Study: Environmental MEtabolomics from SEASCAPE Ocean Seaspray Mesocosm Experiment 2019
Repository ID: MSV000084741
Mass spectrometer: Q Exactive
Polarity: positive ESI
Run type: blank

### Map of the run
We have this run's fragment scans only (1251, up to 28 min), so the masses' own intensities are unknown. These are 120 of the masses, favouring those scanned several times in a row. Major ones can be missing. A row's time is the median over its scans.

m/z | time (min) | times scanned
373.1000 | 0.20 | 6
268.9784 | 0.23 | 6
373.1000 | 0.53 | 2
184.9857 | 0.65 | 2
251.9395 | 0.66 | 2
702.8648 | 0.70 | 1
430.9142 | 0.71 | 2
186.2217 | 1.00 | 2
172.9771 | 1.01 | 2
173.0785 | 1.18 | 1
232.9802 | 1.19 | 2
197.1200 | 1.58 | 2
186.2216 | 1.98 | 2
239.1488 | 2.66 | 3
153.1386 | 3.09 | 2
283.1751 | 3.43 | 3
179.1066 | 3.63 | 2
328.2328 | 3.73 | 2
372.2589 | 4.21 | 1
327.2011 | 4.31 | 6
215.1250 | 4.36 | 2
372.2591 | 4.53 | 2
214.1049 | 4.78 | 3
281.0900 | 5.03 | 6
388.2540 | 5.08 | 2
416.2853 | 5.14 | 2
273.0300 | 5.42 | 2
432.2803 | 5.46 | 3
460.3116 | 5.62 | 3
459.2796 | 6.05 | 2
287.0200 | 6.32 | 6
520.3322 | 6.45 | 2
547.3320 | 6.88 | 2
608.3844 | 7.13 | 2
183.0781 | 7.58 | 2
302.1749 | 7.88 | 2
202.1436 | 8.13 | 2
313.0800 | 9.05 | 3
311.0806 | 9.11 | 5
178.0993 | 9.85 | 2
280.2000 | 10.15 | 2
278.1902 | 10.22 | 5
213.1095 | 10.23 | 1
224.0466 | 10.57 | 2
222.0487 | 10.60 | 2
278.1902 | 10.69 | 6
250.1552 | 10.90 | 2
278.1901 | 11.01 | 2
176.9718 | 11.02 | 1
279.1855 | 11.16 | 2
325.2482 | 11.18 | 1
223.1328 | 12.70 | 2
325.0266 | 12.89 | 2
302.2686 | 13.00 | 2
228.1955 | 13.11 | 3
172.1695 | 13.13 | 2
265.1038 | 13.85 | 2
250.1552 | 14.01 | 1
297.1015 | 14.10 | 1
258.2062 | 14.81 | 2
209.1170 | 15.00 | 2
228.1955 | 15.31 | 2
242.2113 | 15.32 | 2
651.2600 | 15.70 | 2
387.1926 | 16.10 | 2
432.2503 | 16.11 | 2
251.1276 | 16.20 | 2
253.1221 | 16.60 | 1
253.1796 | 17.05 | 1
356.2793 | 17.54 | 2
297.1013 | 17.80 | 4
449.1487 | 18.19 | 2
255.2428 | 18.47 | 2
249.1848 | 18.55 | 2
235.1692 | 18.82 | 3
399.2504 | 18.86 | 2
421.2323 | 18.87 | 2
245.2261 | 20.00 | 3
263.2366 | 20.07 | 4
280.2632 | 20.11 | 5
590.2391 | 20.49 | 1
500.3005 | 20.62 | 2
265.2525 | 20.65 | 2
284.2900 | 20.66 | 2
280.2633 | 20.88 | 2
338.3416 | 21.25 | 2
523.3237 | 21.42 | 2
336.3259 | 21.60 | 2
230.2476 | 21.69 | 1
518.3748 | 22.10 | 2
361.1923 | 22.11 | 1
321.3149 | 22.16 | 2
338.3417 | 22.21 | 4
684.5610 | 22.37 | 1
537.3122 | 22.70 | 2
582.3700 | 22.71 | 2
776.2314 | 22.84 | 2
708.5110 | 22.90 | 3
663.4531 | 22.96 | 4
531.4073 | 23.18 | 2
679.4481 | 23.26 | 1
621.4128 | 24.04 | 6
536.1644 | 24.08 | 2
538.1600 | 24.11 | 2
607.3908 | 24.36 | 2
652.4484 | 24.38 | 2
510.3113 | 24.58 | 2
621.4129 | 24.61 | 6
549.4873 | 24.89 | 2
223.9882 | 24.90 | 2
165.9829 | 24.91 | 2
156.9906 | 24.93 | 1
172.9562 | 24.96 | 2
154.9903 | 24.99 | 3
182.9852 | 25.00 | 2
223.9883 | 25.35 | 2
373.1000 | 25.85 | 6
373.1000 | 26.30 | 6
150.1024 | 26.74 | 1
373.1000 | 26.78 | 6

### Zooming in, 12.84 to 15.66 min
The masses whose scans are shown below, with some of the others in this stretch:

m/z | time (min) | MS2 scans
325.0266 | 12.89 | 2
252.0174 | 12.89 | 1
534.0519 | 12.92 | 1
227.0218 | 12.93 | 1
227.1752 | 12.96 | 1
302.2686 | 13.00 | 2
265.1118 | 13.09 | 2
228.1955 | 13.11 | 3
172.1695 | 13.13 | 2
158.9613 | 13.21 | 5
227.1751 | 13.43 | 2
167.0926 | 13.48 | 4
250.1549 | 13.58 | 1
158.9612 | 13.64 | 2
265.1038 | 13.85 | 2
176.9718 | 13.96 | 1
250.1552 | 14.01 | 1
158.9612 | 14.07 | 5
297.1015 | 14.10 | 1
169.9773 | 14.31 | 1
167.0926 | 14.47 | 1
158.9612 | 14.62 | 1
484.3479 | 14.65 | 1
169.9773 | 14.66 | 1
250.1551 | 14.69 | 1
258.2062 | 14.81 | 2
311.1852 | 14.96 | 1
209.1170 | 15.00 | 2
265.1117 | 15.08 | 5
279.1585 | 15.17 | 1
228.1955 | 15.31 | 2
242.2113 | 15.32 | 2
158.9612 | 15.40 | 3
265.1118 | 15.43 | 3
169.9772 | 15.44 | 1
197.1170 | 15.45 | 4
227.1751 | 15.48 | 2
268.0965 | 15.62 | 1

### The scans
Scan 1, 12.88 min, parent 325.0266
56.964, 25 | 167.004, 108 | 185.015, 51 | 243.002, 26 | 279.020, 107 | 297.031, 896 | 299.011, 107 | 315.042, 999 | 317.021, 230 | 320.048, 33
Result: Mass differences fit CO to 297.031, CH2O2 to 279.020. No confident formula. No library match.

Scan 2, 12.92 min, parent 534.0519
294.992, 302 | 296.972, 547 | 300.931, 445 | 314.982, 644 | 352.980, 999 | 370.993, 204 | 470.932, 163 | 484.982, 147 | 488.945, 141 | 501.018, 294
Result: Likely inorganic or metal-containing ion. Confidence 0.80.

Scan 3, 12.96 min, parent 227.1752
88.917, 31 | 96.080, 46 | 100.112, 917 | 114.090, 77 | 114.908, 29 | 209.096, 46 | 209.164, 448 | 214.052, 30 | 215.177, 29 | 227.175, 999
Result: Ion C12H23N2O2+, likely [M+H]+ of C12H22N2O2; structure open. This scan alone may not settle the call. Confidence 0.78.
Fragment ions:
m/z 96.080 C6H10N+
m/z 100.112 C6H14N+
m/z 114.090 C6H12NO+
m/z 209.164 C12H21N2O+ (loss of H2O)
m/z 227.175 C12H23N2O2+ (precursor)

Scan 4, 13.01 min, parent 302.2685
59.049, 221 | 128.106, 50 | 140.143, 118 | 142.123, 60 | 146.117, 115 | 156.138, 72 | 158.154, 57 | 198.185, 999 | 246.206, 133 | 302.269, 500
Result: Ion formula C17H36NO3+; adduct and structure open. Confidence 0.93.
Fragment ions:
m/z 59.049 C3H7O+
m/z 128.106 C7H14NO+
m/z 140.143 C9H18N+
m/z 142.123 C8H16NO+
m/z 146.117 C7H16NO2+
m/z 156.138 C9H18NO+
m/z 158.154 C9H20NO+
m/z 198.185 C12H24NO+
m/z 246.206 C13H28NO3+ (loss of C4H8)
m/z 302.269 C17H36NO3+ (precursor)

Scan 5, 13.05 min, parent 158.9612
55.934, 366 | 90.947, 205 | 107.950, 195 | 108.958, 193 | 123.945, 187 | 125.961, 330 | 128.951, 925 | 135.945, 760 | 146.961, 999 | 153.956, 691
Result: Likely inorganic or metal-containing ion. Confidence 0.80.

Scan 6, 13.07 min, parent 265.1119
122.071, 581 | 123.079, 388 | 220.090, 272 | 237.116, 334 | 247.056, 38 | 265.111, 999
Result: Best ion formula, uncertain: C12H17N4OS+. Confidence 0.52.
Fragment ions:
m/z 122.071 C6H8N3+
m/z 123.079 C6H9N3+•
m/z 220.090 C11H14N3S+ (loss of CH3NO)
m/z 237.116 C11H17N4S+ (loss of CO)
m/z 265.111 C12H17N4OS+ (precursor)

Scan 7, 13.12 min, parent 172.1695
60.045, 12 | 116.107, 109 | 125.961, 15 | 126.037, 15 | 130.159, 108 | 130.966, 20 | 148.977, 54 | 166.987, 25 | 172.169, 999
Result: Tentatively N,N-Dibutylacetamide, CCCCN(CCCC)C(C)=O (C10H21NO, [M+H]+). Confidence 0.64. Class: Carboxylic acids and derivatives.
Chance of each structure for C10H21NO [M+H]+:
64% N,N-Dibutylacetamide, CCCCN(CCCC)C(C)=O
36% not listed
Fragment ions:
m/z 60.045 C2H6NO+
m/z 116.107 C6H14NO+ (loss of C4H8)
m/z 130.159 C8H20N+ (loss of C2H2O)
m/z 172.169 C10H22NO+ (precursor)

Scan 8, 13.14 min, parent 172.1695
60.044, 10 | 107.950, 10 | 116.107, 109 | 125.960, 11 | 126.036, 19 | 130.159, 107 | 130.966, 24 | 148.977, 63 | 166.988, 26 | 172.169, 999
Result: Tentatively N,N-Dibutylacetamide, CCCCN(CCCC)C(C)=O (C10H21NO, [M+H]+). Confidence 0.64. Class: Carboxylic acids and derivatives.
Chance of each structure for C10H21NO [M+H]+:
64% N,N-Dibutylacetamide, CCCCN(CCCC)C(C)=O
36% not listed
Fragment ions:
m/z 60.044 C2H6NO+
m/z 116.107 C6H14NO+ (loss of C4H8)
m/z 130.159 C8H20N+ (loss of C2H2O)
m/z 172.169 C10H22NO+ (precursor)

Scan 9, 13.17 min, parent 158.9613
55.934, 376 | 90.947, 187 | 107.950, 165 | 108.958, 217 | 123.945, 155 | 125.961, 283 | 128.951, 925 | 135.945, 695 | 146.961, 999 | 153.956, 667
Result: Likely salt cluster ion. Confidence 0.80.

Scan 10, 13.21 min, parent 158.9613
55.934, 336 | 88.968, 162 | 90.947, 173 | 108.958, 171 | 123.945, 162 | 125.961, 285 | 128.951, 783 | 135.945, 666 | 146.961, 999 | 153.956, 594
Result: Likely salt cluster ion. Confidence 0.80.

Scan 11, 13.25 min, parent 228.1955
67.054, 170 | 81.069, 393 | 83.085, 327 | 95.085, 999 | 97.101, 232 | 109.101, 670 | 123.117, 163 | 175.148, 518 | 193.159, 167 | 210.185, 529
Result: Ion formula C13H26NO2+; adduct and structure open. Confidence 1.00. Class: Fatty Acyls.
Fragment ions:
m/z 67.054 C5H7+
m/z 81.069 C6H9+
m/z 83.085 C6H11+
m/z 95.085 C7H11+
m/z 97.101 C7H13+
m/z 109.101 C8H13+
m/z 123.117 C9H15+
m/z 175.148 C13H19+ (loss of 2 H2O + NH3)
m/z 193.159 C13H21O+ (loss of H2O + NH3)
m/z 210.185 C13H24NO+ (loss of H2O)

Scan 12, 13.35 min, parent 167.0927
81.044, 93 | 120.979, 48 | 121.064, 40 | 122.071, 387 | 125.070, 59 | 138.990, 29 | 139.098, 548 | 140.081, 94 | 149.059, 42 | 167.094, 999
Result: Mass differences fit HCN to 140.081, CO to 139.098, CH3NO to 122.071. Tentative formulas, best first: C7H11N4O+, score 0.58. Assuming C7H11N4O+: assigned ions: 140.081 C6H10N3O+, 139.098 C6H11N4+, 125.070 C6H9N2O+, 122.071 C6H8N3+, 81.044 C4H5N2+. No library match.

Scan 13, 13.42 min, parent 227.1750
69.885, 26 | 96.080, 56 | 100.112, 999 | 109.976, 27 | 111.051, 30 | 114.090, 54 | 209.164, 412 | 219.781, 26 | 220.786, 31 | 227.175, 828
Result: Ion C12H23N2O2+, likely [M+H]+ of C12H22N2O2; structure open. This scan alone may not settle the call. Confidence 0.78.
Fragment ions:
m/z 96.080 C6H10N+
m/z 100.112 C6H14N+
m/z 114.090 C6H12NO+
m/z 209.164 C12H21N2O+ (loss of H2O)
m/z 227.175 C12H23N2O2+ (precursor)

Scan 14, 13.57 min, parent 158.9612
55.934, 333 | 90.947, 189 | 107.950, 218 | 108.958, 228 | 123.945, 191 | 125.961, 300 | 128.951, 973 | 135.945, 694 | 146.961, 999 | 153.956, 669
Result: Likely inorganic or metal-containing ion. Confidence 0.80.

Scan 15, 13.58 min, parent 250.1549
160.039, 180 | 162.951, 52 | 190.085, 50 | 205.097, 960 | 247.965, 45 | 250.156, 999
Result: Best ion formula, uncertain: C13H20N3O2+. Confidence 0.64.
Fragment ions:
m/z 190.085 C11H12NO2+ (loss of C2H8N2)
m/z 205.097 C11H13N2O2+ (loss of C2H7N)
m/z 250.156 C13H20N3O2+ (precursor)

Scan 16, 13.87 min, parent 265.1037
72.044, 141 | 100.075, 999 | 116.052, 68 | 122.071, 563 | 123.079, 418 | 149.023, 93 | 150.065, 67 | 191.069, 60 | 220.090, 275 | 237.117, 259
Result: Small ions: 150.065 C7H8N3O+, 122.071 C6H8N3+, 100.075 C5H10NO+, 72.044 C3H6NO+. No confident formula. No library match.

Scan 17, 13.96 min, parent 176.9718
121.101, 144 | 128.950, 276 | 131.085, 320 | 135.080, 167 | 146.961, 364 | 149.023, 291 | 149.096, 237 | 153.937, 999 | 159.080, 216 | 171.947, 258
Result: Mass differences fit CH2O to 146.961. No confident formula. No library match.

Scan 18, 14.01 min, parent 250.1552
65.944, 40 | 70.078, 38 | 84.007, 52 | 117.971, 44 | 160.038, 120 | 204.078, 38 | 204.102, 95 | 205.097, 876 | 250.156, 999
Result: Mass differences fit C2H7N to 205.097. Tentative formulas, best first: C13H20N3O2+, score 0.17. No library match.

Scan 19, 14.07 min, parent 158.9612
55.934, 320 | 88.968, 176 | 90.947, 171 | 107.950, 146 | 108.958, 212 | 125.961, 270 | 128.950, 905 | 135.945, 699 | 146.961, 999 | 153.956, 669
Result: Likely inorganic or metal-containing ion. Confidence 0.80.

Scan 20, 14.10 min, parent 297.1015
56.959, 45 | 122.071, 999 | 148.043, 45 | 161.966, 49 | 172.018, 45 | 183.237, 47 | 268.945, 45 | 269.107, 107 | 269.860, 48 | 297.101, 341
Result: Best ion formula, uncertain: C12H17N4O3S+. Confidence 0.78.
Fragment ions:
m/z 122.071 C6H8N3+
m/z 148.043 C5H10NO2S+
m/z 172.018 C5H6N3O2S+
m/z 269.107 C11H17N4O2S+ (loss of CO)
m/z 297.101 C12H17N4O3S+ (precursor)

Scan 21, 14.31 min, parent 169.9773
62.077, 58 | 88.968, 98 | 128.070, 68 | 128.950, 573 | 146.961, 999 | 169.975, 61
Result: Likely inorganic or metal-containing ion. Confidence 0.80.

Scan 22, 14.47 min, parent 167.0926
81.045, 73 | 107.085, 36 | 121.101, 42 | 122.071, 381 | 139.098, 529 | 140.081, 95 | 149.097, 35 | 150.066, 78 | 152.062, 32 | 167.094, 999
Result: Ion C7H11N4O+, likely [M+H]+ of C7H10N4O; structure open. Confidence 0.87. Class: Diazines.
Chance of each structure for C7H10N4O [M+H]+:
37% 4-amino-5-formamidomethyl-2-methylpyrimidine, Cc1ncc(CNC=O)c(N)n1
63% not listed
Fragment ions:
m/z 81.045 C4H5N2+ (loss of C3H6N2O)
m/z 122.071 C6H8N3+ (loss of CH3NO)
m/z 139.098 C6H11N4+ (loss of CO)
m/z 140.081 C6H10N3O+ (loss of HCN)
m/z 150.066 C7H8N3O+ (loss of NH3)
m/z 167.094 C7H11N4O+ (precursor)

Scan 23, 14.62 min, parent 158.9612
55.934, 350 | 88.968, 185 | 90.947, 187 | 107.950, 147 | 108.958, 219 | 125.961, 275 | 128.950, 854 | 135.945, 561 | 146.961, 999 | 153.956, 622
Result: Likely inorganic or metal-containing ion. Confidence 0.80.

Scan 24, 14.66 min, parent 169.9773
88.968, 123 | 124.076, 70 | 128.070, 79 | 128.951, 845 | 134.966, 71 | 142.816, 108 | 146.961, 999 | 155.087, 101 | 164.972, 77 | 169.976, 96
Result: Likely inorganic or metal-containing ion. Confidence 0.80.

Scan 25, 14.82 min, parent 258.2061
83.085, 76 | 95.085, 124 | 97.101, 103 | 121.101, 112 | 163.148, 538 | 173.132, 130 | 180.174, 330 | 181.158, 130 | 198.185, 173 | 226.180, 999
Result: Ion C14H28NO3+, likely [M+H]+ of C14H27NO3; structure open. Confidence 0.97. Class: Fatty Acyls.
Chance of each structure for C14H27NO3 [M+H]+:
9% COC(=O)CCCCCCCCCCCC(N)=O (in silico)
3% 14-amino-14-oxotetradecanoic acid, NC(=O)CCCCCCCCCCCCC(=O)O (in silico)
88% not listed
Fragment ions:
m/z 83.085 C6H11+
m/z 95.085 C7H11+
m/z 97.101 C7H13+
m/z 121.101 C9H13+
m/z 163.148 C12H19+
m/z 173.132 C13H17+
m/z 180.174 C12H22N+ (loss of C2H6O3)
m/z 181.158 C12H21O+ (loss of C2H7NO2)
m/z 198.185 C12H24NO+ (loss of C2H4O2)
m/z 226.180 C13H24NO2+ (loss of CH4O)

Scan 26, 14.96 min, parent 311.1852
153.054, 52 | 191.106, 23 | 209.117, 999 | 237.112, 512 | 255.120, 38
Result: Ion C17H27O5+, likely [M+H]+ of C17H26O5; structure open. Confidence 0.83.
Fragment ions:
m/z 153.054 C8H9O3+
m/z 209.117 C12H17O3+
m/z 237.112 C13H17O4+ (loss of C4H10O)

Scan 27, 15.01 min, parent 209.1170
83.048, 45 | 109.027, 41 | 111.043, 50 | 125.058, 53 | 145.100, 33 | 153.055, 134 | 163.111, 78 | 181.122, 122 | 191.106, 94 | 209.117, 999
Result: Ion formula C12H17O3+; adduct and structure open. Confidence 0.99.
Fragment ions:
m/z 83.048 C5H7O+
m/z 109.027 C6H5O2+
m/z 145.100 C11H13+ (loss of CH2O2 + H2O)
m/z 153.055 C8H9O3+ (loss of C4H8)
m/z 163.111 C11H15O+ (loss of CH2O2)
m/z 181.122 C11H17O2+ (loss of CO)
m/z 191.106 C12H15O2+ (loss of H2O)
m/z 209.117 C12H17O3+ (precursor)

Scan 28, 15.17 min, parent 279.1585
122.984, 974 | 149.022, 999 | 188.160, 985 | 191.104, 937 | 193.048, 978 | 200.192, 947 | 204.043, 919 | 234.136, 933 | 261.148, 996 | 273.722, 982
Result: Ion formula C16H23O4+; adduct and structure open.

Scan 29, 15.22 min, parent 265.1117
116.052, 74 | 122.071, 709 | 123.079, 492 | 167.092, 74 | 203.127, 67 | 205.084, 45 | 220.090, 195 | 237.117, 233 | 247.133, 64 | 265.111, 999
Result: Best ion formula, uncertain: C12H17N4OS+. Confidence 0.80.
Fragment ions:
m/z 116.052 C5H10NS+
m/z 122.071 C6H8N3+
m/z 123.079 C6H9N3+•
m/z 167.092 C7H11N4O+ (loss of C5H6S)
m/z 220.090 C11H14N3S+ (loss of CH3NO)
m/z 237.117 C11H17N4S+ (loss of CO)
m/z 265.111 C12H17N4OS+ (precursor)

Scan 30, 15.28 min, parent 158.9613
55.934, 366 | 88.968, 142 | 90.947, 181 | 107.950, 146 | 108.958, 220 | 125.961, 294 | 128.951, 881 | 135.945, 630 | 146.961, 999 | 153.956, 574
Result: Likely inorganic or metal-containing ion. Confidence 0.80.

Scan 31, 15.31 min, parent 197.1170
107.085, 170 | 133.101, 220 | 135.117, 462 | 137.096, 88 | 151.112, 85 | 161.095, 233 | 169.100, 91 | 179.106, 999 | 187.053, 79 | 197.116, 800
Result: Tentatively Loliolide, CC1(C)CC(O)CC2(C)OC(=O)C=C12 or a related isomer (C11H16O3, [M+H]+). Confidence 0.53.
Chance of each structure for C11H16O3 [M+H]+:
41% Loliolide, CC1(C)CC(O)CC2(C)OC(=O)C=C12
59% not listed
Fragment ions:
m/z 107.085 C8H11+ (loss of C3H6O3)
m/z 133.101 C10H13+ (loss of CH2O2 + H2O)
m/z 135.117 C10H15+ (loss of CH2O3)
m/z 137.096 C9H13O+ (loss of C2H4O2)
m/z 151.112 C10H15O+ (loss of CH2O2)
m/z 161.095 C11H13O+ (loss of 2 H2O)
m/z 179.106 C11H15O2+ (loss of H2O)
m/z 197.116 C11H17O3+ (precursor)

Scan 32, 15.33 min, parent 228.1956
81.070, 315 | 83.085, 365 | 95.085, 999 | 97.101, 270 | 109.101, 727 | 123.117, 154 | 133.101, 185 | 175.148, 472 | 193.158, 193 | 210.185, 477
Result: Ion formula C13H26NO2+; adduct and structure open. Confidence 1.00. Class: Fatty Acyls.
Fragment ions:
m/z 81.070 C6H9+
m/z 83.085 C6H11+
m/z 95.085 C7H11+
m/z 97.101 C7H13+
m/z 109.101 C8H13+
m/z 123.117 C9H15+
m/z 133.101 C10H13+
m/z 175.148 C13H19+ (loss of 2 H2O + NH3)
m/z 193.158 C13H21O+ (loss of H2O + NH3)
m/z 210.185 C13H24NO+ (loss of H2O)

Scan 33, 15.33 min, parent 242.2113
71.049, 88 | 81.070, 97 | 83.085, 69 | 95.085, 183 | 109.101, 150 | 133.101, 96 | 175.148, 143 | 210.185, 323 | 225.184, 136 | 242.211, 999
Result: Ion formula C14H28NO2+; adduct and structure open. Confidence 1.00.
Fragment ions:
m/z 71.049 C4H7O+
m/z 81.070 C6H9+
m/z 83.085 C6H11+
m/z 95.085 C7H11+
m/z 109.101 C8H13+
m/z 133.101 C10H13+
m/z 175.148 C13H19+
m/z 210.185 C13H24NO+ (loss of CH4O)
m/z 225.184 C14H25O2+ (loss of NH3)
m/z 242.211 C14H28NO2+ (precursor)

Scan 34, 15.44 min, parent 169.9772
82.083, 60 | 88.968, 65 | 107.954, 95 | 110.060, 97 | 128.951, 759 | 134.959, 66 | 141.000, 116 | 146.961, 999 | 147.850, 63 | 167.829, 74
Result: Likely inorganic or metal-containing ion. Confidence 0.80.

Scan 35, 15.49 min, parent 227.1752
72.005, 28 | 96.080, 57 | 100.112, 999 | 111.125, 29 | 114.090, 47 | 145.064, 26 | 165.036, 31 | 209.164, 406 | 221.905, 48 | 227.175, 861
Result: Ion C12H23N2O2+, likely [M+H]+ of C12H22N2O2; structure open. Confidence 0.82.
Chance of each structure for C12H22N2O2 [M+H]+:
37% 1,8-diazacyclotetradecane-2,7-dione, O=C1CCCCC(=O)NCCCCCCN1
63% not listed
Fragment ions:
m/z 96.080 C6H10N+
m/z 100.112 C6H14N+
m/z 114.090 C6H12NO+
m/z 209.164 C12H21N2O+ (loss of H2O)
m/z 227.175 C12H23N2O2+ (precursor)

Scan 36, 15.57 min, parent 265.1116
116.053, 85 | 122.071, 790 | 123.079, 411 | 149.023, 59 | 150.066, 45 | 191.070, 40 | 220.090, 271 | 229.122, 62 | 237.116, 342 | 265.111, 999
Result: Best ion formula, uncertain: C12H17N4OS+. Confidence 0.80.
Fragment ions:
m/z 116.053 C5H10NS+
m/z 122.071 C6H8N3+
m/z 123.079 C6H9N3+•
m/z 150.066 C7H8N3O+
m/z 220.090 C11H14N3S+ (loss of CH3NO)
m/z 237.116 C11H17N4S+ (loss of CO)
m/z 265.111 C12H17N4OS+ (precursor)

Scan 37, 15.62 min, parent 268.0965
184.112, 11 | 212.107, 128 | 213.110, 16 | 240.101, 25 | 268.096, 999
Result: Ion formula C16H14NO3+; adduct and structure open. Confidence 0.99. Class: Coumarins and derivatives.
Fragment ions:
m/z 184.112 C13H14N+ (loss of C3O3)
m/z 212.107 C14H14NO+ (loss of C2O2)
m/z 240.101 C15H14NO2+ (loss of CO)
m/z 268.096 C16H14NO3+ (precursor)

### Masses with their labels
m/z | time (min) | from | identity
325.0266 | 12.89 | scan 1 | unknown
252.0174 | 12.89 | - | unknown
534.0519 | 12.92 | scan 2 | probably an inorganic or metal-containing ion
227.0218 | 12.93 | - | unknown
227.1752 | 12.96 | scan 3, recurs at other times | probably C12H22N2O2 [M+H]+ (perhaps background, or a peak's tail)
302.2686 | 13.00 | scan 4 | C17H36NO3+
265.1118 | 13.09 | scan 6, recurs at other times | tentatively C12H17N4OS+ (perhaps background, or a peak's tail)
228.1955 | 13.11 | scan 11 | C13H26NO2+
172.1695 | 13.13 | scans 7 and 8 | tentatively N,N-Dibutylacetamide, C10H21NO [M+H]+, usually a lab contaminant
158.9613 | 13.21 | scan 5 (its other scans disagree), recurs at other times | probably an inorganic or metal-containing ion (perhaps background, or a peak's tail)
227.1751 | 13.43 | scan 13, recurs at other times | probably C12H22N2O2 [M+H]+ (perhaps background, or a peak's tail)
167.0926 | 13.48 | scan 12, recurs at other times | unknown (perhaps background, or a peak's tail)
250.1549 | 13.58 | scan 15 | tentatively C13H20N3O2+
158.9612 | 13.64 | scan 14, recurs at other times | probably an inorganic or metal-containing ion (perhaps background, or a peak's tail)
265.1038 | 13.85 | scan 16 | unknown
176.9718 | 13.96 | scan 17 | unknown
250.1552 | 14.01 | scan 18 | unknown
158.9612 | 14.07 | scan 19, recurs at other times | probably an inorganic or metal-containing ion (perhaps background, or a peak's tail)
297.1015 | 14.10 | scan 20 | tentatively C12H17N4O3S+
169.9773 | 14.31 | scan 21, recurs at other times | probably an inorganic or metal-containing ion (perhaps background, or a peak's tail)
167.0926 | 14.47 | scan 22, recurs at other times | probably C7H10N4O [M+H]+ (perhaps background, or a peak's tail)
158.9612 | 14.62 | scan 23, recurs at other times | probably an inorganic or metal-containing ion (perhaps background, or a peak's tail)
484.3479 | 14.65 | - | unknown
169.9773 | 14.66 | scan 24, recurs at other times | probably an inorganic or metal-containing ion (perhaps background, or a peak's tail)
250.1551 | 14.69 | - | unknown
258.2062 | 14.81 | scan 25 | probably C14H27NO3 [M+H]+
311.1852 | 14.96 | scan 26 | probably C17H26O5 [M+H]+
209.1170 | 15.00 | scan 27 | C12H17O3+
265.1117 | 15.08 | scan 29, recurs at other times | tentatively C12H17N4OS+ (perhaps background, or a peak's tail)
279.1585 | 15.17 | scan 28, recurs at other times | probably C16H23O4+ (perhaps background, or a peak's tail)
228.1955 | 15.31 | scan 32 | C13H26NO2+
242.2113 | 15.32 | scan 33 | C14H28NO2+
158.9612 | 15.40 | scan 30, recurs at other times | probably an inorganic or metal-containing ion (perhaps background, or a peak's tail)
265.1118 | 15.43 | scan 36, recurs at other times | tentatively C12H17N4OS+ (perhaps background, or a peak's tail)
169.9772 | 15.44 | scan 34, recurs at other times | probably an inorganic or metal-containing ion (perhaps background, or a peak's tail)
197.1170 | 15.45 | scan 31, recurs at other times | tentatively Loliolide or an isomer, C11H16O3 [M+H]+ (perhaps background, or a peak's tail)
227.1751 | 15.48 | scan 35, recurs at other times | probably C12H22N2O2 [M+H]+ (perhaps background, or a peak's tail)
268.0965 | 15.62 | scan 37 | C16H14NO3+